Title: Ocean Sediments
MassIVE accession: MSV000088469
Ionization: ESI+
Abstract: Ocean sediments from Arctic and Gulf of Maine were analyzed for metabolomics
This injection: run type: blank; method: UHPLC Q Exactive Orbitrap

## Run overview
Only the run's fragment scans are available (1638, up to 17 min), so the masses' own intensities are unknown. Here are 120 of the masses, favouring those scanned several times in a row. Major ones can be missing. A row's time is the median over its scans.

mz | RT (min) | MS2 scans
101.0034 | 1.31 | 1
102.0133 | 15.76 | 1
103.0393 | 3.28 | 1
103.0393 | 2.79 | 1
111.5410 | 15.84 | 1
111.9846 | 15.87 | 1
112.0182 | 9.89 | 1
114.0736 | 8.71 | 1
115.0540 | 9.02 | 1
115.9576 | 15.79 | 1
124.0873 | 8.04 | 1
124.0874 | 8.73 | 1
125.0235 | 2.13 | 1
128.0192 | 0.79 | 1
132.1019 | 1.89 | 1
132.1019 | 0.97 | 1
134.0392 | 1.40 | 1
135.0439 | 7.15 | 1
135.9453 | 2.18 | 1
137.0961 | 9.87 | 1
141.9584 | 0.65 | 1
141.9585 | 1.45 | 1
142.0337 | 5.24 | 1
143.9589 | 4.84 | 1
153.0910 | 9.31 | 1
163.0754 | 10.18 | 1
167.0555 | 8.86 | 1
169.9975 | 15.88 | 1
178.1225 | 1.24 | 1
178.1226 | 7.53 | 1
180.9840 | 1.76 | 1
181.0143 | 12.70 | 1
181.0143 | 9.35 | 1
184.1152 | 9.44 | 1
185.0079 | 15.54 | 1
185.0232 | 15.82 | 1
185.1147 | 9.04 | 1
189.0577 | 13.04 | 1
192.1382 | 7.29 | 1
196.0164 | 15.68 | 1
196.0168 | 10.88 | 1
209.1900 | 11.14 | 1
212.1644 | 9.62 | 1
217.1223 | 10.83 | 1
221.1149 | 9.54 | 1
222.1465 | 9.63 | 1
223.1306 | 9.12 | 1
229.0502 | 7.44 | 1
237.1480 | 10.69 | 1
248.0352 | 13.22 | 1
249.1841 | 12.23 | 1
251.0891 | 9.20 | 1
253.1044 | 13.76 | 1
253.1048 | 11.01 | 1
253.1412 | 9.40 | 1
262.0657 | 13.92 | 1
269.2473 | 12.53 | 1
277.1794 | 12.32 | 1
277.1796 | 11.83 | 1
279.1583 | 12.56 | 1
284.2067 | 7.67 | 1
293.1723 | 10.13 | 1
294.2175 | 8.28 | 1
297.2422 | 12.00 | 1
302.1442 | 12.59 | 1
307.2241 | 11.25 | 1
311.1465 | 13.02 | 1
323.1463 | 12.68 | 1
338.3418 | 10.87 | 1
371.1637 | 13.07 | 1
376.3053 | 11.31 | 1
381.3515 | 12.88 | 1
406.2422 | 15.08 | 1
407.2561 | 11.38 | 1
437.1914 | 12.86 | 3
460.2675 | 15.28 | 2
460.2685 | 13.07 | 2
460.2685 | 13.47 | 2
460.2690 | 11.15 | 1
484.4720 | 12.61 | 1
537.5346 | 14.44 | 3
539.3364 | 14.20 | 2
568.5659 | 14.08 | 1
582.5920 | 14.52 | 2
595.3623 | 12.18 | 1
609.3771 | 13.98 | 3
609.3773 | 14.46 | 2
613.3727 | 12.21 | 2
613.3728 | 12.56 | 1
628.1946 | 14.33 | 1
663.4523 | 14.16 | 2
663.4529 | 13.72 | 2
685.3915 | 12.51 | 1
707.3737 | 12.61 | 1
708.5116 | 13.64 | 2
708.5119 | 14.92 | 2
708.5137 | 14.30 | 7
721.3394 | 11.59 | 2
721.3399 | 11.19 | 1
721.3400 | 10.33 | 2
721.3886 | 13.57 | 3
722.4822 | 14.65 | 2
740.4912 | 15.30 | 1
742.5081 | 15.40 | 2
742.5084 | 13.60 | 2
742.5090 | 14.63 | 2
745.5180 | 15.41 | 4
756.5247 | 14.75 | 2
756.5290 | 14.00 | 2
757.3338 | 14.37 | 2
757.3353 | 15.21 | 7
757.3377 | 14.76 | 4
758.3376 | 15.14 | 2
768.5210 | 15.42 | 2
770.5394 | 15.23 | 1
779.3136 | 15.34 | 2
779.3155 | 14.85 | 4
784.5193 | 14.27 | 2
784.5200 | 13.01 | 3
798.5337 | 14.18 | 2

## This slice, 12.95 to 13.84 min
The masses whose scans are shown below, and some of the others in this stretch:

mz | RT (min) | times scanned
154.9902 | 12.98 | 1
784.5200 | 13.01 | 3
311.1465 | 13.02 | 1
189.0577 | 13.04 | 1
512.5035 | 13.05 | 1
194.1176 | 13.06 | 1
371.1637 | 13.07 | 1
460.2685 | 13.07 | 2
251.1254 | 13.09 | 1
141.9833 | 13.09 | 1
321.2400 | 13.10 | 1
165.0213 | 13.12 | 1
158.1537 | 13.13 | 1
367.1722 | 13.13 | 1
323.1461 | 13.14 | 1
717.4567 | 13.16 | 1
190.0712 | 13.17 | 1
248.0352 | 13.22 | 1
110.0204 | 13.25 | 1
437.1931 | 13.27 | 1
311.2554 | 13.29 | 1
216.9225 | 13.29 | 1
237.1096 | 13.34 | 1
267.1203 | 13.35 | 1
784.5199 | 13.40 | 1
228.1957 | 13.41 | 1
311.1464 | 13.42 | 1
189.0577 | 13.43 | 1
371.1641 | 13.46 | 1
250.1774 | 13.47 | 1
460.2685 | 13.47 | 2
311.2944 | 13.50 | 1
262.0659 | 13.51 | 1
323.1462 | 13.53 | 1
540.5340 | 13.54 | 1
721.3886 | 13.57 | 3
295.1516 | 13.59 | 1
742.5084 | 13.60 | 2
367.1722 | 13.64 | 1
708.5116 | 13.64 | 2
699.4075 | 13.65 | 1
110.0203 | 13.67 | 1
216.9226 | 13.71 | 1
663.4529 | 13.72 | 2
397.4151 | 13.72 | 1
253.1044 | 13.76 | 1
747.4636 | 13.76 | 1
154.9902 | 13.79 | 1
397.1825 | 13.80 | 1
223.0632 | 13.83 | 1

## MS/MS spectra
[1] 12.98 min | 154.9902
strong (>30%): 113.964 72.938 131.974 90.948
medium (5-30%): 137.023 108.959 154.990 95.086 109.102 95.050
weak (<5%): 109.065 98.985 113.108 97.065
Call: Reads as inorganic or metal-containing ion.

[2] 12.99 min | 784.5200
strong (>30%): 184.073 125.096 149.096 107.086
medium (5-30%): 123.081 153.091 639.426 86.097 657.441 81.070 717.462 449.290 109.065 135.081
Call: Fragments with one fitting formula: 149.096 C10H13O+, 135.081 C9H11O+, 125.096 C8H13O+, 123.081 C8H11O+, 109.065 C7H9O+, 107.086 C8H11+, 81.070 C6H9+. No confident formula. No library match.

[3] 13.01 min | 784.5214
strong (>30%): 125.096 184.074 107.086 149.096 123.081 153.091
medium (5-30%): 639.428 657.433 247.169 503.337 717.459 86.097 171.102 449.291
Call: Fragments with one fitting formula: 171.102 C9H15O3+, 149.096 C10H13O+, 125.096 C8H13O+, 123.081 C8H11O+, 107.086 C8H11+, 86.097 C5H12N+. No confident formula. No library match.

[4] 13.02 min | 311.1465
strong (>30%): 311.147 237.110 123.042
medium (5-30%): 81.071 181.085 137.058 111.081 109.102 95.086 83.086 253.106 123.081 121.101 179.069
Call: Ion formula probably C14H24NaO6+. This spectrum alone may not be enough to confirm it.
Peak assignments: m/z 81.071 C6H9+; m/z 83.086 C6H11+; m/z 95.086 C7H11+; m/z 109.102 C8H13+; m/z 111.081 C7H11O+; m/z 121.101 C9H13+; m/z 123.042 C5H8NaO2+; m/z 123.081 C8H11O+; m/z 137.058 C6H10NaO2+; m/z 179.069 C8H12NaO3+; m/z 181.085 C8H14NaO3+; m/z 237.110 C11H18NaO4+ (C3H6O2 lost); m/z 253.106 C11H18NaO5+ (C3H6O lost); m/z 311.147 C14H24NaO6+ precursor

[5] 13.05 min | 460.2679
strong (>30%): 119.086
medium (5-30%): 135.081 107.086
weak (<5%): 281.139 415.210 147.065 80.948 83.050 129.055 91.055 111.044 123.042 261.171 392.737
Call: Fragments with one fitting formula: 135.081 C9H11O+, 119.086 C9H11+, 107.086 C8H11+. Formula candidates: C26H38NO6+, score 0.18. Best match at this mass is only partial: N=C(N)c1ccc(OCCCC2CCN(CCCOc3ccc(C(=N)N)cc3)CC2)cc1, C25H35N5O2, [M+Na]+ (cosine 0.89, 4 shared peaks).

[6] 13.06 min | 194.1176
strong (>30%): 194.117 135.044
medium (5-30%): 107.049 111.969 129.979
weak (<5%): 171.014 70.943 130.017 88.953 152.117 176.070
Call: Mass differences fit C3H9N to 135.044. Formula candidates: C11H16NO2+, score 0.54. The first would be C11H15NO2 as [M+H]+. Assuming C11H16NO2+: assigned ions: 135.044 C8H7O2+, 107.049 C7H7O+. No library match.

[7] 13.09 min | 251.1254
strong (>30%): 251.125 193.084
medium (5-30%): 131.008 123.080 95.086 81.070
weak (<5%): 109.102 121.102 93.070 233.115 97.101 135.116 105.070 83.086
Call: Ion C12H20NaO4+, likely [M+Na]+ of C12H20O4; structure open.
Peak assignments: m/z 81.070 C6H9+; m/z 83.086 C6H11+; m/z 93.070 C7H9+; m/z 95.086 C7H11+; m/z 97.101 C7H13+; m/z 105.070 C8H9+; m/z 109.102 C8H13+; m/z 121.102 C9H13+; m/z 123.080 C8H11O+; m/z 135.116 C10H15+; m/z 193.084 C9H14NaO3+ (C3H6O lost); m/z 233.115 C12H18NaO3+ (H2O lost); m/z 251.125 C12H20NaO4+ precursor

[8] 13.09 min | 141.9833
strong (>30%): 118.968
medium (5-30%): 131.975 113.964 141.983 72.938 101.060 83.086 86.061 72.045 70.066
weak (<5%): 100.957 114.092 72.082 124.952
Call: Probably not a sample metabolite as such: chromium adduct ion, CrC2H6N2O2+.

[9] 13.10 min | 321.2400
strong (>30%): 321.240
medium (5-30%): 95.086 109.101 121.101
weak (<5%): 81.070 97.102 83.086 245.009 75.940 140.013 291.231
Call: Ion C18H34NaO3+, likely [M+Na]+ of C18H34O3; structure open.
Peak assignments: m/z 81.070 C6H9+; m/z 83.086 C6H11+; m/z 95.086 C7H11+; m/z 97.102 C7H13+; m/z 109.101 C8H13+; m/z 121.101 C9H13+; m/z 291.231 C17H32NaO2+ (CH2O lost); m/z 321.240 C18H34NaO3+ precursor
Ranked candidates for C18H34O3 [M+Na]+: 0.37 FA 18:1+1O, CCCCCCCCC1OC1CCCCCCCC(=O)O; 0.06 12-Oxooctadecanoic acid, CCCCCCC(=O)CCCCCCCCCCC(=O)O; 0.03 methyl 2-tetradecyloxirane-2-carboxylate, CCCCCCCCCCCCCCC1(C(=O)OC)CO1; 0.54 none of these

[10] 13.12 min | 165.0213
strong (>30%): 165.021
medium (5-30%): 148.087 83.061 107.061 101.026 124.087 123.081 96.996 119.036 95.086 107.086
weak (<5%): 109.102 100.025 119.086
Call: No confident formula. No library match.

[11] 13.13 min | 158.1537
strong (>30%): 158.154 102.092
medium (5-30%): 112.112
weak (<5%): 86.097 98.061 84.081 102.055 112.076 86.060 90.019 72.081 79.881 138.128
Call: Ion C9H20NO+, likely [M+H]+ of C9H19NO; structure open.
Peak assignments: m/z 84.081 C5H10N+ (C4H10O lost); m/z 86.097 C5H12N+ (C4H8O lost); m/z 102.092 C5H12NO+ (C4H8 lost); m/z 112.112 C7H14N+ (C2H6O lost); m/z 158.154 C9H20NO+ precursor
Ranked candidates for C9H19NO [M+H]+: 0.06 N,N-dibutylformamide, CCCCN(C=O)CCCC; 0.04 N-(2-methylpropyl)pentanamide, CCCCC(=O)NCC(C)C; 0.90 none of these

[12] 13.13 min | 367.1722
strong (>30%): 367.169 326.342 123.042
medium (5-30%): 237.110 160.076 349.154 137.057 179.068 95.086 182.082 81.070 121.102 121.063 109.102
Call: Fragments with one fitting formula: 121.102 C9H13+, 109.102 C8H13+, 95.086 C7H11+, 81.070 C6H9+. No confident formula. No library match.

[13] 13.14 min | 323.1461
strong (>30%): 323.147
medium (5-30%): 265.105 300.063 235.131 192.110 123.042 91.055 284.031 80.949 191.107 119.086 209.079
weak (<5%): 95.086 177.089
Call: Ion C15H24NaO6+, likely [M+Na]+ of C15H24O6; structure open.
Peak assignments: m/z 91.055 C7H7+; m/z 95.086 C7H11+; m/z 119.086 C9H11+; m/z 123.042 C5H8NaO2+; m/z 177.089 C9H14NaO2+; m/z 191.107 C12H15O2+; m/z 209.079 C9H14NaO4+; m/z 235.131 C12H20NaO3+ (C3H4O3 lost); m/z 265.105 C12H18NaO5+ (C3H6O lost); m/z 323.147 C15H24NaO6+ precursor

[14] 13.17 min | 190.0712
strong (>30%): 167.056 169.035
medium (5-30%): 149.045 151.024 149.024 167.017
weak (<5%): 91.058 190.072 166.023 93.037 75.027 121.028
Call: Reads as siloxane background ion.

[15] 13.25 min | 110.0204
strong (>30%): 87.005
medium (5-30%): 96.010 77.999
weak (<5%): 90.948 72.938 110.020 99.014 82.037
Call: Reads as inorganic or metal-containing ion.

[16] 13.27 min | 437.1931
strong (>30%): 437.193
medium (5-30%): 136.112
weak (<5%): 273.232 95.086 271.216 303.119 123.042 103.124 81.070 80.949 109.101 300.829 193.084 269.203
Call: Fragments with one fitting formula: 136.112 C9H14N+, 109.101 C8H13+, 103.124 C5H15N2+, 95.086 C7H11+, 81.070 C6H9+. No confident formula. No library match.

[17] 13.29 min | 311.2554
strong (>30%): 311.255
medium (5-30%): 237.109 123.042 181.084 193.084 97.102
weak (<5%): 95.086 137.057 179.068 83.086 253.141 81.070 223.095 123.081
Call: Fragments with one fitting formula: 97.102 C7H13+, 95.086 C7H11+, 83.086 C6H11+, 81.070 C6H9+. No confident formula. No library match.

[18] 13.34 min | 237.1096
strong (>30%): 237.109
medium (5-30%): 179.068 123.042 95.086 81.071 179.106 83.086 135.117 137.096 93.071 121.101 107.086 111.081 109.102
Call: Ion C11H18NaO4+, likely [M+Na]+ of C11H18O4; structure open.
Peak assignments: m/z 81.071 C6H9+; m/z 83.086 C6H11+; m/z 93.071 C7H9+; m/z 95.086 C7H11+; m/z 107.086 C8H11+; m/z 109.102 C8H13+; m/z 111.081 C7H11O+; m/z 121.101 C9H13+; m/z 123.042 C5H8NaO2+; m/z 135.117 C10H15+; m/z 137.096 C9H13O+; m/z 179.068 C8H12NaO3+ (C3H6O lost); m/z 179.106 C11H15O2+; m/z 237.109 C11H18NaO4+ precursor

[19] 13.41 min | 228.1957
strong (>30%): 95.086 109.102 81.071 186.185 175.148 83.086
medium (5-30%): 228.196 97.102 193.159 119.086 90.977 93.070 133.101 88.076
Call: Ion formula C13H26NO2+; adduct and structure open.
Peak assignments: m/z 81.071 C6H9+; m/z 83.086 C6H11+; m/z 88.076 C4H10NO+; m/z 93.070 C7H9+; m/z 95.086 C7H11+; m/z 97.102 C7H13+; m/z 109.102 C8H13+; m/z 119.086 C9H11+; m/z 133.101 C10H13+; m/z 175.148 C13H19+ (2 H2O + NH3 lost); m/z 186.185 C11H24NO+ (C2H2O lost); m/z 193.159 C13H21O+ (H2O + NH3 lost); m/z 228.196 C13H26NO2+ precursor

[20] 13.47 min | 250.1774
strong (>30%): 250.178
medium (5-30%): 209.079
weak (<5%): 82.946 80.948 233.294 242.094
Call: Ion formula C13H25NNaO2+; adduct and structure open. This ion alone may not settle the call.

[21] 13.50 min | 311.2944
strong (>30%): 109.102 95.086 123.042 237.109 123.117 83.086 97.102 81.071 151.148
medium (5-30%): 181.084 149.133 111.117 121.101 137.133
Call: Ion C20H39O2+, likely [M+H]+ of C20H38O2; structure open.
Peak assignments: m/z 81.071 C6H9+; m/z 83.086 C6H11+; m/z 95.086 C7H11+; m/z 97.102 C7H13+; m/z 109.102 C8H13+; m/z 111.117 C8H15+; m/z 121.101 C9H13+; m/z 123.117 C9H15+; m/z 137.133 C10H17+; m/z 149.133 C11H17+; m/z 151.148 C11H19+

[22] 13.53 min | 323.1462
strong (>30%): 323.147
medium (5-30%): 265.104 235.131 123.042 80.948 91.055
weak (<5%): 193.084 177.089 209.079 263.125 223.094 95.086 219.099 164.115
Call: Ion C15H24NaO6+, likely [M+Na]+ of C15H24O6; structure open.
Peak assignments: m/z 91.055 C7H7+; m/z 95.086 C7H11+; m/z 123.042 C5H8NaO2+; m/z 177.089 C9H14NaO2+; m/z 193.084 C9H14NaO3+; m/z 209.079 C9H14NaO4+; m/z 223.094 C10H16NaO4+; m/z 235.131 C12H20NaO3+ (C3H4O3 lost); m/z 263.125 C13H20NaO4+ (C2H4O2 lost); m/z 323.147 C15H24NaO6+ precursor

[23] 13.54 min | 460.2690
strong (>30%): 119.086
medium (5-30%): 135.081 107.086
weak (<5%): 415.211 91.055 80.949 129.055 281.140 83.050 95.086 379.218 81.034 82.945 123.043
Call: Formula candidates: C26H38NO6+, score 0.88. Assuming C26H38NO6+: peaks explained: 135.081 C9H11O+, 119.086 C9H11+, 107.086 C8H11+. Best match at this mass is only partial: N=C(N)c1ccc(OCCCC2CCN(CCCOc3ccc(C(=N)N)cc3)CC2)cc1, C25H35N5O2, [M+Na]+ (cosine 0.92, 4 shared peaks).

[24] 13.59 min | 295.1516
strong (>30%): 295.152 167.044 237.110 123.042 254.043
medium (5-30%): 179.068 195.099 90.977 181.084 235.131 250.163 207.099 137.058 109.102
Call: Ion C14H24NaO5+, likely [M+Na]+ of C14H24O5; structure open.
Peak assignments: m/z 109.102 C8H13+; m/z 123.042 C5H8NaO2+; m/z 137.058 C6H10NaO2+; m/z 179.068 C8H12NaO3+; m/z 181.084 C8H14NaO3+; m/z 195.099 C9H16NaO3+; m/z 207.099 C10H16NaO3+ (C4H8O2 lost); m/z 235.131 C12H20NaO3+ (C2H4O2 lost); m/z 237.110 C11H18NaO4+ (C3H6O lost); m/z 295.152 C14H24NaO5+ precursor

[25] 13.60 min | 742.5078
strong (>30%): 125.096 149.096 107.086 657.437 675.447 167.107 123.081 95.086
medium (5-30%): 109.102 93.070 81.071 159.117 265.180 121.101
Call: [M+NH4]+ of C40H68O11: Nigericin, COC1CC(CC2CCC(C)C(C(C)C(=O)O)O2)OC2(OC(C)(C3CCC(C)(C4OC(C5OC(O)(CO)C(C)CC5C)CC4C)O3)CC2C)C1C, or an isomer much like it.
Peak assignments: m/z 81.071 C6H9+; m/z 93.070 C7H9+; m/z 95.086 C7H11+; m/z 107.086 C8H11+; m/z 109.102 C8H13+; m/z 121.101 C9H13+; m/z 123.081 C8H11O+; m/z 125.096 C8H13O+; m/z 149.096 C10H13O+; m/z 159.117 C12H15+; m/z 167.107 C10H15O2+; m/z 265.180 C16H25O3+; m/z 657.437 C39H61O8+; m/z 675.447 C39H63O9+
Ranked candidates for C40H68O11 [M+NH4]+: 0.26 Nigericin, COC1CC(CC2CCC(C)C(C(C)C(=O)O)O2)OC2(OC(C)(C3CCC(C)(C4OC(C5OC(O)(CO)C(C)CC5C)CC4C)O3)CC2C)C1C; 0.12 Abierixin, COC1CC(CC(O)CCC(C)C=C(C)C(=O)O)OC2(OC(C)(C3CCC(C)(C4OC(C5OC(O)(CO)C(C)CC5C)CC4C)O3)CC2C)C1C; 0.04 CC1CC(C)C(O)(CO)OC1C1CC(C)C(C2(C)CCC(C3(C)CC(C)C4(OC(CC5CCC(C)C(C(C)C(=O)O)O5)CC(CO)C4C)O3)O2)O1; 0.58 none of these

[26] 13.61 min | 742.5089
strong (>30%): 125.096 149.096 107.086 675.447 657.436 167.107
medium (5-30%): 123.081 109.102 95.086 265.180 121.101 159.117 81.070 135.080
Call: [M+NH4]+ of C40H68O11: Nigericin, COC1CC(CC2CCC(C)C(C(C)C(=O)O)O2)OC2(OC(C)(C3CCC(C)(C4OC(C5OC(O)(CO)C(C)CC5C)CC4C)O3)CC2C)C1C, or an isomer much like it.
Peak assignments: m/z 81.070 C6H9+; m/z 95.086 C7H11+; m/z 107.086 C8H11+; m/z 109.102 C8H13+; m/z 121.101 C9H13+; m/z 123.081 C8H11O+; m/z 125.096 C8H13O+; m/z 135.080 C9H11O+; m/z 149.096 C10H13O+; m/z 159.117 C12H15+; m/z 167.107 C10H15O2+; m/z 265.180 C16H25O3+; m/z 657.436 C39H61O8+; m/z 675.447 C39H63O9+
Ranked candidates for C40H68O11 [M+NH4]+: 0.26 Nigericin, COC1CC(CC2CCC(C)C(C(C)C(=O)O)O2)OC2(OC(C)(C3CCC(C)(C4OC(C5OC(O)(CO)C(C)CC5C)CC4C)O3)CC2C)C1C; 0.12 Abierixin, COC1CC(CC(O)CCC(C)C=C(C)C(=O)O)OC2(OC(C)(C3CCC(C)(C4OC(C5OC(O)(CO)C(C)CC5C)CC4C)O3)CC2C)C1C; 0.04 CC1CC(C)C(O)(CO)OC1C1CC(C)C(C2(C)CCC(C3(C)CC(C)C4(OC(CC5CCC(C)C(C(C)C(=O)O)O5)CC(CO)C4C)O3)O2)O1; 0.58 none of these

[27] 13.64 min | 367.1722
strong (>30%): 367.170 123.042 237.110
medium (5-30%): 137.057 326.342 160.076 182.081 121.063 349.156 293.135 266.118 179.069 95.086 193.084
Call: Fragments with one fitting formula: 160.076 C10H10NO+, 95.086 C7H11+. No confident formula. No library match.

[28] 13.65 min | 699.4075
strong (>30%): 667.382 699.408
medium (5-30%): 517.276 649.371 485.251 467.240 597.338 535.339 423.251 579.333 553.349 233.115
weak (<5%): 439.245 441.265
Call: Ion C38H60NaO10+, likely [M+Na]+ of C38H60O10; structure open.
Peak assignments: m/z 233.115 C12H18NaO3+; m/z 423.251 C25H36NaO4+; m/z 439.245 C25H36NaO5+; m/z 441.265 C27H37O5+; m/z 467.240 C26H36NaO6+; m/z 485.251 C26H38NaO7+; m/z 579.333 C35H47O7+; m/z 667.382 C37H56NaO9+ (CH4O lost); m/z 699.408 C38H60NaO10+ precursor

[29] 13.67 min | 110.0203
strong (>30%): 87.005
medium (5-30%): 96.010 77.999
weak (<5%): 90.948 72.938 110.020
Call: Reads as inorganic or metal-containing ion.

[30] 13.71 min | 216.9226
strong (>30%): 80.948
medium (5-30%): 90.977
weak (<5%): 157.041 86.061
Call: Reads as inorganic or metal-containing ion.

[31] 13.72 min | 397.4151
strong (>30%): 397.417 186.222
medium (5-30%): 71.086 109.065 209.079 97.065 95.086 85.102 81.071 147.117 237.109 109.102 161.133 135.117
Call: Ion C25H53N2O+, likely [M+H]+ of C25H52N2O; structure open.
Peak assignments: m/z 71.086 C5H11+; m/z 81.071 C6H9+; m/z 85.102 C6H13+; m/z 95.086 C7H11+; m/z 97.065 C6H9O+; m/z 109.065 C7H9O+; m/z 109.102 C8H13+; m/z 135.117 C10H15+; m/z 147.117 C11H15+; m/z 161.133 C12H17+; m/z 186.222 C12H28N+; m/z 397.417 C25H53N2O+ precursor
Ranked candidates for C25H52N2O [M+H]+: 0.20 1,3-didodecylurea, CCCCCCCCCCCCNC(=O)NCCCCCCCCCCCC; 0.80 none of these

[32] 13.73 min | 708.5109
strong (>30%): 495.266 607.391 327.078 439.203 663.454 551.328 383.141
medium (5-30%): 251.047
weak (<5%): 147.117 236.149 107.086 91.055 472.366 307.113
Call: Mass differences fit C2H7N to 663.454. Formula candidates: C44H71NO4P+, score 0.22. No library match.

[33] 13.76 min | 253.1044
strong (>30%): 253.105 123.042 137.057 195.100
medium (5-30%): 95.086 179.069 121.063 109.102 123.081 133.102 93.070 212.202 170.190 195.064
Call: Ion formula probably C11H18NaO5+.
Peak assignments: m/z 93.070 C7H9+; m/z 95.086 C7H11+; m/z 109.102 C8H13+; m/z 121.063 C6H10NaO+; m/z 123.042 C5H8NaO2+; m/z 123.081 C8H11O+; m/z 133.102 C10H13+; m/z 137.057 C6H10NaO2+; m/z 179.069 C8H12NaO3+ (C3H6O2 lost); m/z 195.064 C8H12NaO4+ (C3H6O lost); m/z 195.100 C9H16NaO3+ (C2H2O2 lost); m/z 253.105 C11H18NaO5+ precursor

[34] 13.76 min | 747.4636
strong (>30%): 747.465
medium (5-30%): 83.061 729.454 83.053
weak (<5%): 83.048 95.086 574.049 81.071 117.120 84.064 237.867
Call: Mass differences fit H2O to 729.454. Fragments with one fitting formula: 95.086 C7H11+, 83.061 C4H7N2+. No confident formula. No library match.

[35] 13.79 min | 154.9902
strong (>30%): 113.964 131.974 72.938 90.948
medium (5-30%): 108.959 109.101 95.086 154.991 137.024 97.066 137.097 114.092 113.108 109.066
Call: Reads as inorganic or metal-containing ion.

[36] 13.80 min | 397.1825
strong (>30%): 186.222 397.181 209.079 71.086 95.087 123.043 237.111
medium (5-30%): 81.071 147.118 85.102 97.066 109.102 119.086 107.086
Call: Ion formula probably C18H30NaO8+. This spectrum alone may not be enough to confirm it.
Peak assignments: m/z 71.086 C5H11+; m/z 81.071 C6H9+; m/z 85.102 C6H13+; m/z 95.087 C7H11+; m/z 97.066 C6H9O+; m/z 107.086 C8H11+; m/z 109.102 C8H13+; m/z 119.086 C9H11+; m/z 123.043 C5H8NaO2+; m/z 147.118 C11H15+; m/z 209.079 C9H14NaO4+; m/z 237.111 C11H18NaO4+; m/z 397.181 C18H30NaO8+ precursor

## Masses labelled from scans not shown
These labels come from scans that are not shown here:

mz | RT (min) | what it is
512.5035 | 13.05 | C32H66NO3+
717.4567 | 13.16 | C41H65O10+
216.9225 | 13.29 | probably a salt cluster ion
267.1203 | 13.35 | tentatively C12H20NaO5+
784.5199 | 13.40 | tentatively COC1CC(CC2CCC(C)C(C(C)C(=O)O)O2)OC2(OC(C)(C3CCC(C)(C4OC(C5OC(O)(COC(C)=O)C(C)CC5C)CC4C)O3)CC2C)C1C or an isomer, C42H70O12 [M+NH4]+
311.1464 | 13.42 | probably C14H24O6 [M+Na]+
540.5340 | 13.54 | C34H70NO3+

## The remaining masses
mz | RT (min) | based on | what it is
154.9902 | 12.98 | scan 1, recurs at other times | probably an inorganic or metal-containing ion (perhaps background, or a peak's tail)
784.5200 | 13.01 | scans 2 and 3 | unknown
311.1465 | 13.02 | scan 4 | tentatively C14H24NaO6+
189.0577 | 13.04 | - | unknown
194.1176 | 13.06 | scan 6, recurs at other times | unknown (perhaps background, or a peak's tail)
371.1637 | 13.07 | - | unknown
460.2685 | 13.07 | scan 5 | unknown
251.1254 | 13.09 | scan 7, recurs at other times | probably C12H20O4 [M+Na]+ (perhaps background, or a peak's tail)
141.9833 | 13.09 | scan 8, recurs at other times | probably a chromium adduct ion (perhaps background, or a peak's tail)
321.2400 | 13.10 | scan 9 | probably C18H34O3 [M+Na]+
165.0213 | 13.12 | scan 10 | unknown
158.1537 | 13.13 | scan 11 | probably C9H19NO [M+H]+
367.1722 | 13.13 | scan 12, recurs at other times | unknown (perhaps background, or a peak's tail)
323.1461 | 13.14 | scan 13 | probably C15H24O6 [M+Na]+
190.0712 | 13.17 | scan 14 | probably a siloxane background ion
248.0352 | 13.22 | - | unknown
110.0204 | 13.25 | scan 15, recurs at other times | probably an inorganic or metal-containing ion (perhaps background, or a peak's tail)
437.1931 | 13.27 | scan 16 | unknown
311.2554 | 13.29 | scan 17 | unknown
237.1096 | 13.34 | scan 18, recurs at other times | probably C11H18O4 [M+Na]+ (perhaps background, or a peak's tail)
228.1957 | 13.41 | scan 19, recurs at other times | C13H26NO2+ (perhaps background, or a peak's tail)
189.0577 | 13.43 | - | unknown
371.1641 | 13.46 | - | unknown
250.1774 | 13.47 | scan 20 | probably C13H25NNaO2+
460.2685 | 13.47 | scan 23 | unknown
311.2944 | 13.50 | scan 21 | probably C20H38O2 [M+H]+
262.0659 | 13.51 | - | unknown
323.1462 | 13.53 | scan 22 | probably C15H24O6 [M+Na]+
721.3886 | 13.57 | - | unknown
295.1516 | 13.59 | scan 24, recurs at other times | probably C14H24O5 [M+Na]+ (perhaps background, or a peak's tail)
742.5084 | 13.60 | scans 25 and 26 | Nigericin or an isomer, C40H68O11 [M+NH4]+
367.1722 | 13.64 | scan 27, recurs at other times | unknown (perhaps background, or a peak's tail)
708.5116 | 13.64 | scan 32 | unknown
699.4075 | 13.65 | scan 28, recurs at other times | probably C38H60O10 [M+Na]+ (perhaps background, or a peak's tail)
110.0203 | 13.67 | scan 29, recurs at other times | probably an inorganic or metal-containing ion (perhaps background, or a peak's tail)
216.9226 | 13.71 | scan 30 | probably an inorganic or metal-containing ion
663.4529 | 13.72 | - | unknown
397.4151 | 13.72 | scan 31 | probably C25H52N2O [M+H]+
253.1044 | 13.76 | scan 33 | tentatively C11H18NaO5+
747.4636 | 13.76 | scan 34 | unknown
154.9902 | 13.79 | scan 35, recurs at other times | probably an inorganic or metal-containing ion (perhaps background, or a peak's tail)
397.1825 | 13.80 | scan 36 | tentatively C18H30NaO8+
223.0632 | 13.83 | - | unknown